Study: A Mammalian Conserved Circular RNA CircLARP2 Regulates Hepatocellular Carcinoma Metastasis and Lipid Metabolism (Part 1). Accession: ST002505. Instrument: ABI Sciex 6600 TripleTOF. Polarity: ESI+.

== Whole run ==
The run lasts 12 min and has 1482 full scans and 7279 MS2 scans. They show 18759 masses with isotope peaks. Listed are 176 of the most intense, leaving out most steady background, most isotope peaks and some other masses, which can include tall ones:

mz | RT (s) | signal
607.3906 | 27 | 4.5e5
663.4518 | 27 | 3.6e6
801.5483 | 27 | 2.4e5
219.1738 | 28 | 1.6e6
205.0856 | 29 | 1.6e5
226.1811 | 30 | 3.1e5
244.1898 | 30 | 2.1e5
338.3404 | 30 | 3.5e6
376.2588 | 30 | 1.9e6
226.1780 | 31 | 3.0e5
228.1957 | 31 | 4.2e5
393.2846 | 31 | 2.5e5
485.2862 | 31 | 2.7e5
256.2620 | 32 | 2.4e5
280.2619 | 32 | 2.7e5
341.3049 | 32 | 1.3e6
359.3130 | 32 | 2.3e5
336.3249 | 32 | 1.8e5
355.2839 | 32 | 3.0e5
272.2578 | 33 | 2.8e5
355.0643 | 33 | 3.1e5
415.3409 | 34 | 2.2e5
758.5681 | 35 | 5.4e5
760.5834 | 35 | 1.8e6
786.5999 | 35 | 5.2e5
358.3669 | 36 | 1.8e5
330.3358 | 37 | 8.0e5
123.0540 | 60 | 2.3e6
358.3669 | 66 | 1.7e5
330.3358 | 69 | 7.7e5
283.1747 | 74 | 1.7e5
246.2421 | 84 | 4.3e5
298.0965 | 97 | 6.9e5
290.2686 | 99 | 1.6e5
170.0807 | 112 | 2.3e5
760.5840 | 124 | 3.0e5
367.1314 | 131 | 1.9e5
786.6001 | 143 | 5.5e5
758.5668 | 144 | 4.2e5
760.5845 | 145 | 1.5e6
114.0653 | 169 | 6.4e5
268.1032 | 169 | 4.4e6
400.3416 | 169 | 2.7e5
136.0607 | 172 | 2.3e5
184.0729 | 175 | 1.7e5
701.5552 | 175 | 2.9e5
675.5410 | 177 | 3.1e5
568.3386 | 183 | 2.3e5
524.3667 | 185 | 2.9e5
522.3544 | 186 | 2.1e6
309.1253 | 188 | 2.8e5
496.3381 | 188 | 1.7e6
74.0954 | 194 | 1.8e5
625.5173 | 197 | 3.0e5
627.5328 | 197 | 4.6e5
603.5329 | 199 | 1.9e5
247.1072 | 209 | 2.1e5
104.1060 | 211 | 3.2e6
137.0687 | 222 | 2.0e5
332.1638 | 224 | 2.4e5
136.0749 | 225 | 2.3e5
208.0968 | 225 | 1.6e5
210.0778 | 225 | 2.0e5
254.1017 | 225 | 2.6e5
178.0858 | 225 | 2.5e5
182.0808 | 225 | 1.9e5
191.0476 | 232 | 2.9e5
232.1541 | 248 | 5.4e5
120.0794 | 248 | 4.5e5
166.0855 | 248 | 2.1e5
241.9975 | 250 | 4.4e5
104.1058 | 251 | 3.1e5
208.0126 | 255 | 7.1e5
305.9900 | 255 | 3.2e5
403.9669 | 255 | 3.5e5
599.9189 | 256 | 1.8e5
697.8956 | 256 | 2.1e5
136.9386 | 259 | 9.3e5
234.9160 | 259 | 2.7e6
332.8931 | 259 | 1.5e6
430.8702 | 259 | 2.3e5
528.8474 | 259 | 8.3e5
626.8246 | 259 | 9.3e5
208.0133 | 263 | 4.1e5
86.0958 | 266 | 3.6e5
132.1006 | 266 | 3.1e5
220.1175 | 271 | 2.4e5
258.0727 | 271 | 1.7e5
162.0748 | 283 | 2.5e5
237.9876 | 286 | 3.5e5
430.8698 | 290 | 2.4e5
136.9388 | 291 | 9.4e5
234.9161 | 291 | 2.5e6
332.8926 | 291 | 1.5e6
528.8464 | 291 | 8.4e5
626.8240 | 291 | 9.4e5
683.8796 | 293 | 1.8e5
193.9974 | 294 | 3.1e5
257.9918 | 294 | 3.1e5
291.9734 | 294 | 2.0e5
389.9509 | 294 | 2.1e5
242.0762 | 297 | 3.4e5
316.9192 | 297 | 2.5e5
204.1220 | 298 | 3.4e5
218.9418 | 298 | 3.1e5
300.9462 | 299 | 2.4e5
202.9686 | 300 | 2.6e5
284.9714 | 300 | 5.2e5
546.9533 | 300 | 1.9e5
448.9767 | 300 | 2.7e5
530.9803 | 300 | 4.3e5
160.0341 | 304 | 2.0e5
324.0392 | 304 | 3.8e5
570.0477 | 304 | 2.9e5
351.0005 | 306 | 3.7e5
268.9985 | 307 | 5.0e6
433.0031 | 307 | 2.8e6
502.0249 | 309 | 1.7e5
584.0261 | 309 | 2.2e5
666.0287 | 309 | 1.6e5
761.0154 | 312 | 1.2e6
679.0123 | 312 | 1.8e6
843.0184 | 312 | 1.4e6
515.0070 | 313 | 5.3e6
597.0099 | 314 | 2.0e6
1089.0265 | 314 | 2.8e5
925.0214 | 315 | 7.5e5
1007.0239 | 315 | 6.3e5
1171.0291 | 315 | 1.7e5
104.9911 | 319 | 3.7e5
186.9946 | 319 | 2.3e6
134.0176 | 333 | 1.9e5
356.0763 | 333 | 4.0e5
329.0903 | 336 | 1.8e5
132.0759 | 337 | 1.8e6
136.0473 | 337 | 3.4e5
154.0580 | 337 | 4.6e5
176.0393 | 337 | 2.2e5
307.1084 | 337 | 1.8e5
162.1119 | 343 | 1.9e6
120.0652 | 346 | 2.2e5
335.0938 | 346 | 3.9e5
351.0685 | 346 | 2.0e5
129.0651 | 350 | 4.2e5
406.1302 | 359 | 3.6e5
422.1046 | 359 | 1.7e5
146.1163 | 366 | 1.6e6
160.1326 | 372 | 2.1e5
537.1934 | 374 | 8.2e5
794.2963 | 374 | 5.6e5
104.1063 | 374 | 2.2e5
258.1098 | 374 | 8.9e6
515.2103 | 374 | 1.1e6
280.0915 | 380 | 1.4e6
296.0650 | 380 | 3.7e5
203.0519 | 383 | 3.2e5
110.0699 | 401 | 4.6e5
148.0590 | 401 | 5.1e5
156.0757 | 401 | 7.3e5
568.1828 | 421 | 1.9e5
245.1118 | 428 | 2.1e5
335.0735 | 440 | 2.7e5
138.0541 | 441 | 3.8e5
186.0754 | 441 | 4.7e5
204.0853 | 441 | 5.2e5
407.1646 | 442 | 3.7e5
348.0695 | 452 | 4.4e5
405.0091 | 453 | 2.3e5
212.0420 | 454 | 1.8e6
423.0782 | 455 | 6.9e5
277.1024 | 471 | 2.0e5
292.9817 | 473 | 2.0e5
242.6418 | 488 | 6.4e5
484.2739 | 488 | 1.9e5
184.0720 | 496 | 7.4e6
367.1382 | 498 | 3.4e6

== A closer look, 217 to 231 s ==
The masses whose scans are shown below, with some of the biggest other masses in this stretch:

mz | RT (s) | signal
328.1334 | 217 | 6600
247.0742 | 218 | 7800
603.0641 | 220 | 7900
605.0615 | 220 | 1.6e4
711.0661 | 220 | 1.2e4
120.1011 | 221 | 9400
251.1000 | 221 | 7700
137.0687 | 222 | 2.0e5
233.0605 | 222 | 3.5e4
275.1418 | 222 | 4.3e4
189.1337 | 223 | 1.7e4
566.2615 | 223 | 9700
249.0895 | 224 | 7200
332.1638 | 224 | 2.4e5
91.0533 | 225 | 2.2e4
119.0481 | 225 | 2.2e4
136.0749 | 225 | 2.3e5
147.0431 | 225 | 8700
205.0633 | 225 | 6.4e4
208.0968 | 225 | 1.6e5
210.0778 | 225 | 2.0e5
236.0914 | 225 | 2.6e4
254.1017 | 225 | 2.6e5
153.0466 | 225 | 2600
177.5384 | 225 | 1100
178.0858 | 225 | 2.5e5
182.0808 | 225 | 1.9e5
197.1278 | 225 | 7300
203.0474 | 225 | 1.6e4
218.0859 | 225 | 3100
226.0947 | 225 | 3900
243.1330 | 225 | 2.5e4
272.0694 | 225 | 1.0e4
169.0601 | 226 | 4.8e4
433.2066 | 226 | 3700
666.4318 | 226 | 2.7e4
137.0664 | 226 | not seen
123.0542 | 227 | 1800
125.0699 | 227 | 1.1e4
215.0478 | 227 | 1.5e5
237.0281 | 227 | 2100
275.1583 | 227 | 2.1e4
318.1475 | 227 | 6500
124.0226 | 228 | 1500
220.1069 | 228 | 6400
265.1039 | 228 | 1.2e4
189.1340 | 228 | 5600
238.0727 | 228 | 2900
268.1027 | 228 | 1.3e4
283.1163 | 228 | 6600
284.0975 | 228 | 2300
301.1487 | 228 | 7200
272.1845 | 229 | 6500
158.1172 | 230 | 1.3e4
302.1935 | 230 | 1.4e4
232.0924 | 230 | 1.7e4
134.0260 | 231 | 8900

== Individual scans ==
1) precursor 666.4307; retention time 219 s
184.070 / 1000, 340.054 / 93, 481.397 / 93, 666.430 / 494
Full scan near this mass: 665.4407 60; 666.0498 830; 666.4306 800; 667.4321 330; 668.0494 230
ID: Composition C33H65NO10P+; not identified further. A better scan would help confirm this. The spectrum may be mixed.

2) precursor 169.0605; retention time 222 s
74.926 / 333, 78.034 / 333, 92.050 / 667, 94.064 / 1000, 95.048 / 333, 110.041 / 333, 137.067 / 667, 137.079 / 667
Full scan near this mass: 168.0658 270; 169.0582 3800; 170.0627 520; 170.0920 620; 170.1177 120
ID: C7H9N2O3+; most likely C7H8N2O3 as [M+H]+. No structure assigned. A better scan would help confirm this. (p = 0.88).
Peak assignments:
  95.048: C6H7O+
  94.064: C6H8N+
  92.050: C6H6N+
  78.034: C5H4N+

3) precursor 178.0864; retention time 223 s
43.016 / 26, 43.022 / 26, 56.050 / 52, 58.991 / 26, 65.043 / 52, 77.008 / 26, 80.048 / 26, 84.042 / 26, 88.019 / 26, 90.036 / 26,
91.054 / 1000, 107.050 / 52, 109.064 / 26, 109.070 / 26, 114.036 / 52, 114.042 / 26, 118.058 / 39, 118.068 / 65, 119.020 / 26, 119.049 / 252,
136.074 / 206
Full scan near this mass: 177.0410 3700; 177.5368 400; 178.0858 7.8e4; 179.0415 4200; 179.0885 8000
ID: Composition C10H12NO2+; not identified further. A better scan would help confirm this. (p = 0.97).
Peak assignments:
  119.049: C8H7O+
  107.050: C7H7O+
  91.054: C7H7+
  56.050: C3H6N+

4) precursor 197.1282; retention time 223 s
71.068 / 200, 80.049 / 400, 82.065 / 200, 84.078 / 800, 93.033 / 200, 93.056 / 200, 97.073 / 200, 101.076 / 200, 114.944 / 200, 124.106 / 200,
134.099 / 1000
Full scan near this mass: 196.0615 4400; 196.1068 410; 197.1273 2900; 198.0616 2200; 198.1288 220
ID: Composition C10H17N2O2+; not identified further. A better scan would help confirm this. Much of the strong signal is not assigned to this ion.

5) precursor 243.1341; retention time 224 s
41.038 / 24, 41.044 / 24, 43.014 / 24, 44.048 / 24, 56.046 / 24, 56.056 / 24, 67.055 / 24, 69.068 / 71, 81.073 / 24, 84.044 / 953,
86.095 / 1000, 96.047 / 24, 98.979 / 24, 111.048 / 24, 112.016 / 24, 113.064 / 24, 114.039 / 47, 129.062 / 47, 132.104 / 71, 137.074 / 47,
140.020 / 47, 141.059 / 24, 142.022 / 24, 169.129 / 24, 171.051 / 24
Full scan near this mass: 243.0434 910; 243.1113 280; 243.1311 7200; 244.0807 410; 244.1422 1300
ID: Best ion formula, uncertain: C11H19N2O4+. A better scan would help confirm this. Much of the strong signal is not assigned to this ion.

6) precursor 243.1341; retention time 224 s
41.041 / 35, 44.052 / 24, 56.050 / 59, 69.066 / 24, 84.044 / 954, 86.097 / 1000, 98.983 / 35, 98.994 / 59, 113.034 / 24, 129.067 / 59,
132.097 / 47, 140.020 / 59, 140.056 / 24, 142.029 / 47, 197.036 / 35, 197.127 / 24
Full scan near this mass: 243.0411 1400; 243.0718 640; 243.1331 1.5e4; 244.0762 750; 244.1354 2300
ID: Composition C11H19N2O4+; not identified further. (p = 1.00). Likely class: Carboxylic acids and derivatives.
Peak assignments:
  129.067: C5H9N2O2+
  86.097: C5H12N+
  84.044: C4H6NO+
  56.050: C3H6N+

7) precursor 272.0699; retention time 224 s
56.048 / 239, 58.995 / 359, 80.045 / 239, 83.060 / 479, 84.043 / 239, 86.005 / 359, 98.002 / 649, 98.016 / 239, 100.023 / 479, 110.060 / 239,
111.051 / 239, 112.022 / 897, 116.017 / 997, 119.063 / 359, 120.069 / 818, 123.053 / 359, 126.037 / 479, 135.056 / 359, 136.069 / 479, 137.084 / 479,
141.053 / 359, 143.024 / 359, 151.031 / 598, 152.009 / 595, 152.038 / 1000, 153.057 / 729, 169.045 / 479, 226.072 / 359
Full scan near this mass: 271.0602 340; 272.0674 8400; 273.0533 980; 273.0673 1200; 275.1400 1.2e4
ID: Small ions: 83.060 C4H7N2+. Candidate ion formulas, none certain: C10H14N3O4S+, score 0.49.

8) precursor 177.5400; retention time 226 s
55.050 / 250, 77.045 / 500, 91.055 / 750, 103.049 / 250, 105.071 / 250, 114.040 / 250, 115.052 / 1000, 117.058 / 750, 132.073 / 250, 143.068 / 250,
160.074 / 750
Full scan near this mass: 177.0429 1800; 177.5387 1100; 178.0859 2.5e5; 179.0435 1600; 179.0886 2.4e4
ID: Unassigned. The spectrum may be mixed.

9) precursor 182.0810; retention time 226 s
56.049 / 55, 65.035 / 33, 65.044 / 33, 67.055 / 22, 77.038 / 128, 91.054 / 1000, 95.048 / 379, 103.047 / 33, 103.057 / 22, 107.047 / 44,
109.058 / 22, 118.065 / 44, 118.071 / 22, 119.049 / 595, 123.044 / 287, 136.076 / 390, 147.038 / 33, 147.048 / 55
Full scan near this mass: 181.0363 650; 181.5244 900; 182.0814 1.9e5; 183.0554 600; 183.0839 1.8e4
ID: [M+H]+, C9H11NO3, NC(Cc1ccc(O)cc1)C(=O)O, Tyrosine [level 2].
Peak assignments:
  136.076: C8H10NO+ tyrosine immonium
  123.044: C7H7O2+
  119.049: C8H7O+
  95.048: C6H7O+ (piece *c1ccc(O)cc1)
  91.054: C7H7+ benzyl/tropylium
  77.038: C6H5+ phenyl

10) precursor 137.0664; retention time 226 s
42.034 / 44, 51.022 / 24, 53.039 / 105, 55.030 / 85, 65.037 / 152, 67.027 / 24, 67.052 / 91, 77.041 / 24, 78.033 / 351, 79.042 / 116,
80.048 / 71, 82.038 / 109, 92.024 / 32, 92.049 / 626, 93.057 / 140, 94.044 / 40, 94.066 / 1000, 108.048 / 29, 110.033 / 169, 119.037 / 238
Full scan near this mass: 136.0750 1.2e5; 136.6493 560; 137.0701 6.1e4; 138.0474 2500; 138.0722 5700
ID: Unassigned.

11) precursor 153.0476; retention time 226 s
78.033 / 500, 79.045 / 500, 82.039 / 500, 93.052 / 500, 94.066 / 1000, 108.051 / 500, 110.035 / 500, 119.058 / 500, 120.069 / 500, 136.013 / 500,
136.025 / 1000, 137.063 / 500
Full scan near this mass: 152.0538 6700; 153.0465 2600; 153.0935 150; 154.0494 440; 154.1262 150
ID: [M+H]+ of C7H8N2S; best candidate, uncertain: 1-Phenyl-2-thiourea, NC(=S)Nc1ccccc1.

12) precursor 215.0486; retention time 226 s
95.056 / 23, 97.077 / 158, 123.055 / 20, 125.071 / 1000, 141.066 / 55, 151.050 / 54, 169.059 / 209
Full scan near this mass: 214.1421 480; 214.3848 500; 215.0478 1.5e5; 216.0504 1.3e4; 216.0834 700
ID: Best ion formula, uncertain: C8H11N2O3S+. (p = 0.80).
Peak assignments:
  169.059: C7H9N2O3+
  151.050: C7H7N2O2+
  141.066: C6H9N2O2+
  125.071: C6H9N2O+
  97.077: C5H9N2+

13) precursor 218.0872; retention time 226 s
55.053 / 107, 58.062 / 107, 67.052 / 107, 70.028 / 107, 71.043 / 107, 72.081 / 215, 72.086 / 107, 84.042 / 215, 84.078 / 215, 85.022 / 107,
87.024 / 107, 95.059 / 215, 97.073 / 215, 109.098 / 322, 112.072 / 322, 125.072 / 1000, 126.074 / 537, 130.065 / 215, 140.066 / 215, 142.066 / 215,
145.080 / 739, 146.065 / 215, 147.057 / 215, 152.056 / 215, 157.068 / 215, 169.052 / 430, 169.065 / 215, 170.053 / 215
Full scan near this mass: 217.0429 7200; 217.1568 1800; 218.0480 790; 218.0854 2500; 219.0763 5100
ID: Small ions: 142.066 C10H8N+, 55.053 C4H7+. The spectrum may be mixed.

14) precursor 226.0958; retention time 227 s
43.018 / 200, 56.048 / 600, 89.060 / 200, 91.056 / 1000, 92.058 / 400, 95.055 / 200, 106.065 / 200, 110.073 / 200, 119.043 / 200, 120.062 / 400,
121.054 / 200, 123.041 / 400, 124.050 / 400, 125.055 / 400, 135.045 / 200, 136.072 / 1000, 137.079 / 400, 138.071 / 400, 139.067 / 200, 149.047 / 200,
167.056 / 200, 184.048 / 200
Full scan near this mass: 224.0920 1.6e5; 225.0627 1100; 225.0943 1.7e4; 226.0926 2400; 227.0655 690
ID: Small ions: 106.065 C7H8N+, 89.060 C4H9O2+, 43.018 C2H3O+. Commonly read as 89.060 (polyethylene glycol unit), though other structures fit.

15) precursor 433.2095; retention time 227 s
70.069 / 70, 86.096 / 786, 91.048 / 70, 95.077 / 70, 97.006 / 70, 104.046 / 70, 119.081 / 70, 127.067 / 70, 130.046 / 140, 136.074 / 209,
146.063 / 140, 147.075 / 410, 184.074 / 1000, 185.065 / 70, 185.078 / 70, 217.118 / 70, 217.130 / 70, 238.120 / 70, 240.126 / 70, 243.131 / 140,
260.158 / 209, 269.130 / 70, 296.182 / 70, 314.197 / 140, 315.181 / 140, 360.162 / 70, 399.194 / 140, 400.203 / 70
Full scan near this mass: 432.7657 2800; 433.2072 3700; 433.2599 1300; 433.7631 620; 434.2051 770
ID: Small ions: 147.075 C5H11N2O3+, 86.096 C5H12N+. The spectrum may be mixed.

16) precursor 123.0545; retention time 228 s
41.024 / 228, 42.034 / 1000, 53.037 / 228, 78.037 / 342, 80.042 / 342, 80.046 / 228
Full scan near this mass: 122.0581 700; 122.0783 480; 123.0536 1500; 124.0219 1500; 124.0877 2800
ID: Best ion formula, uncertain: C6H7N2O+. (p = 0.70).
Chance of each structure for C6H6N2O [M+H]+:
  Nicotinamide, NC(=O)c1cccnc1: 25%
  not listed: 75%
Peak assignments:
  53.037: C4H5+
  42.034: C2H4N+

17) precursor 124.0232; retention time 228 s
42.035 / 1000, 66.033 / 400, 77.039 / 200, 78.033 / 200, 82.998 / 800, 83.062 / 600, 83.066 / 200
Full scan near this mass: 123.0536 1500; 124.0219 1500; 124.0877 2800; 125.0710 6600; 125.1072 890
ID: Small ions: 77.039 C6H5+. The spectrum may be mixed.

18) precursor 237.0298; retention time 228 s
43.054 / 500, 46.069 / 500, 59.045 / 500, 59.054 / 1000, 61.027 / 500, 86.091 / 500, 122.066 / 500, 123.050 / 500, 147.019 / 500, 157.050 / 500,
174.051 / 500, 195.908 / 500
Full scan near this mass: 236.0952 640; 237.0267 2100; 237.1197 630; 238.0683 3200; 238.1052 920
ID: Best ion formula, uncertain: C8H10N2NaO3S+. Another ion of the same compound would help confirm this. Much of the strong signal is not assigned to this ion.

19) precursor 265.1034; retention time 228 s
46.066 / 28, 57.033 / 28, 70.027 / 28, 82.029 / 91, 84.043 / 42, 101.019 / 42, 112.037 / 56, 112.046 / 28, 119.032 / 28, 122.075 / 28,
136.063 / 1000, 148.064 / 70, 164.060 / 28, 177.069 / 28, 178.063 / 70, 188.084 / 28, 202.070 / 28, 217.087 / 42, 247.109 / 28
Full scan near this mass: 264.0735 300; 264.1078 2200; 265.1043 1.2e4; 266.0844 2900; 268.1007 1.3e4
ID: Mass differences fit C5H7NO3 to 136.063. Small ions: 82.029 C4H4NO+.

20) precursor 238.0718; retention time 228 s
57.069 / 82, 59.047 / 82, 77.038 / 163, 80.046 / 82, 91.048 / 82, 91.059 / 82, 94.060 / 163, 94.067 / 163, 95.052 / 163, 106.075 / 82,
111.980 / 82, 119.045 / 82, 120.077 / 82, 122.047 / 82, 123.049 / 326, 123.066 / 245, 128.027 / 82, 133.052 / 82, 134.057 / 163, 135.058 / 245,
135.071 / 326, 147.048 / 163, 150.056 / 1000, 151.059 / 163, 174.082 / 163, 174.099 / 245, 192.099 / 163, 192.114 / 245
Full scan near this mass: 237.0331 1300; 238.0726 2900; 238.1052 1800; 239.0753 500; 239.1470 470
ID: Small ions: 57.069 C4H9+. Candidate ion formulas, none certain: C8H16NO5S+, score 0.12.

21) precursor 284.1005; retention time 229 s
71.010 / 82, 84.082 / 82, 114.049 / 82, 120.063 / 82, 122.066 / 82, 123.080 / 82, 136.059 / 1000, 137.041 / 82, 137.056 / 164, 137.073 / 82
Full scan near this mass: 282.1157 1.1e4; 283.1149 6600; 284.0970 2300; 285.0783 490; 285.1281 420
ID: C10H14N5O5+; most likely C10H13N5O5 as [M+H]+. No structure assigned. A better scan would help confirm this. (p = 0.86).
Chance of each structure for C10H13N5O5 [M+H]+:
  2-(6-aminopurin-9-yl)-5-(hydroxymethyl)oxolane-2,3,4-triol, Nc1ncnc2c1ncn2C1(O)OC(CO)C(O)C1O: 10%
  2-(6-aminopurin-9-yl)-5-(hydroxymethyl)oxolane-3,3,4-triol, Nc1ncnc2c1ncn2C1OC(CO)C(O)C1(O)O: 3%
  not listed: 87%
Peak assignments:
  137.056: C3H9N2O4+
  136.059: C4H10NO4+
  84.082: C5H10N+

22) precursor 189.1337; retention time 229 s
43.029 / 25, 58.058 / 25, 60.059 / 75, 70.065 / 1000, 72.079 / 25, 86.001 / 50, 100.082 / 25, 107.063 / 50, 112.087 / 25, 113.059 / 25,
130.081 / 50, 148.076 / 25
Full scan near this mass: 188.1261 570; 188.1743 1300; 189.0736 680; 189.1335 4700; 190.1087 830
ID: C7H17N4O2+; most likely C7H16N4O2 as [M+H]+. No structure assigned. (p = 0.98). Likely class: Carboxylic acids and derivatives.
Chance of each structure for C7H16N4O2 [M+H]+:
  Arginine methyl ester, COC(=O)C(N)CCCN=C(N)N: 11%
  not listed: 89%
Peak assignments:
  70.065: C4H8N+

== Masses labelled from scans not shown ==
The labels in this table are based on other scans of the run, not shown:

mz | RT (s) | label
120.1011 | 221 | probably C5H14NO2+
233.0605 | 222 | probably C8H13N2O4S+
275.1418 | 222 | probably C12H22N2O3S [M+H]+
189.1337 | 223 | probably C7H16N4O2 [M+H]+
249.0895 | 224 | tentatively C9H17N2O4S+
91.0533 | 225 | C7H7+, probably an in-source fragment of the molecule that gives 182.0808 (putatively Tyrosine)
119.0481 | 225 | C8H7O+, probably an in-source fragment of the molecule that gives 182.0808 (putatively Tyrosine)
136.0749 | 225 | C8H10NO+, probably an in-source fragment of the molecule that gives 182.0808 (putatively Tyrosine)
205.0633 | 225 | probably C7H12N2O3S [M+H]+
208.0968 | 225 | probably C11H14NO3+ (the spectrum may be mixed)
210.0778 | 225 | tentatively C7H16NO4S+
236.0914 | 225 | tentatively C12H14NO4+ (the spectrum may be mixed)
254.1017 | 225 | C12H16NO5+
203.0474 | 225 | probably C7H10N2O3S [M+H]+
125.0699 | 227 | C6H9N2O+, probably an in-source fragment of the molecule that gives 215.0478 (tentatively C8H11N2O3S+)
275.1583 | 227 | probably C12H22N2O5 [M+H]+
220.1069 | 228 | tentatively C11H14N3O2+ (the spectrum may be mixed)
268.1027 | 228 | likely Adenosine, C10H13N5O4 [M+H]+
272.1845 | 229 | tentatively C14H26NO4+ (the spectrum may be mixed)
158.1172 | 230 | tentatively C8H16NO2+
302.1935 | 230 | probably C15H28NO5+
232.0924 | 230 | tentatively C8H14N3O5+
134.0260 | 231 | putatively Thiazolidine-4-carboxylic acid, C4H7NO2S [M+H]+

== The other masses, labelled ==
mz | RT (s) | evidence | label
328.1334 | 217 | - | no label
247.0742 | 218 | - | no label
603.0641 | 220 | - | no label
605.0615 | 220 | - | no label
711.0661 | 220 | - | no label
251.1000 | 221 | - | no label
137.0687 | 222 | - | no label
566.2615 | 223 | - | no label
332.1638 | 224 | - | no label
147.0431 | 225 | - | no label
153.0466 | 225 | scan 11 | tentatively 1-Phenyl-2-thiourea, C7H8N2S [M+H]+
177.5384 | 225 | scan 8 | no label
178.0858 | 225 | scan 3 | probably C10H12NO2+
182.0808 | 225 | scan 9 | putatively Tyrosine, C9H11NO3 [M+H]+
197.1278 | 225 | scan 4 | probably C10H17N2O2+ (the spectrum may be mixed)
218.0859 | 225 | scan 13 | no label
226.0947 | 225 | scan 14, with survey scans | probably an isotope peak of 224.0917
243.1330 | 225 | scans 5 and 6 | tentatively C11H19N2O4+ (the spectrum may be mixed)
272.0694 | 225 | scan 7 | no label
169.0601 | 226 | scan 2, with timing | C7H9N2O3+, probably an in-source fragment of the molecule that gives 215.0478 (tentatively C8H11N2O3S+)
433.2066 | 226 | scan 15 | no label
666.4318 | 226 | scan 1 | probably C33H65NO10P+ (the spectrum may be mixed)
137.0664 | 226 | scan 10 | no label
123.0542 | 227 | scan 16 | tentatively C6H7N2O+
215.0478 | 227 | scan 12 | tentatively C8H11N2O3S+
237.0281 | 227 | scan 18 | tentatively C8H10N2NaO3S+ (the spectrum may be mixed)
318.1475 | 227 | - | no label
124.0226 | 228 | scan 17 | no label
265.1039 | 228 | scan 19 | no label
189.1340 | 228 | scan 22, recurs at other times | probably C7H16N4O2 [M+H]+ (perhaps background, or a peak's tail)
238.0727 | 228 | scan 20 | no label
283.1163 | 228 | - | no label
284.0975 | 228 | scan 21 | probably C10H13N5O5 [M+H]+
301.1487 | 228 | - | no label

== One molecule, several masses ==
- At 225 s, 4 masses probably come from one molecule, putatively Tyrosine (C9H11NO3): 182.0808 [M+H]+, 91.0533 fragment, 119.0481 fragment and 136.0749 fragment.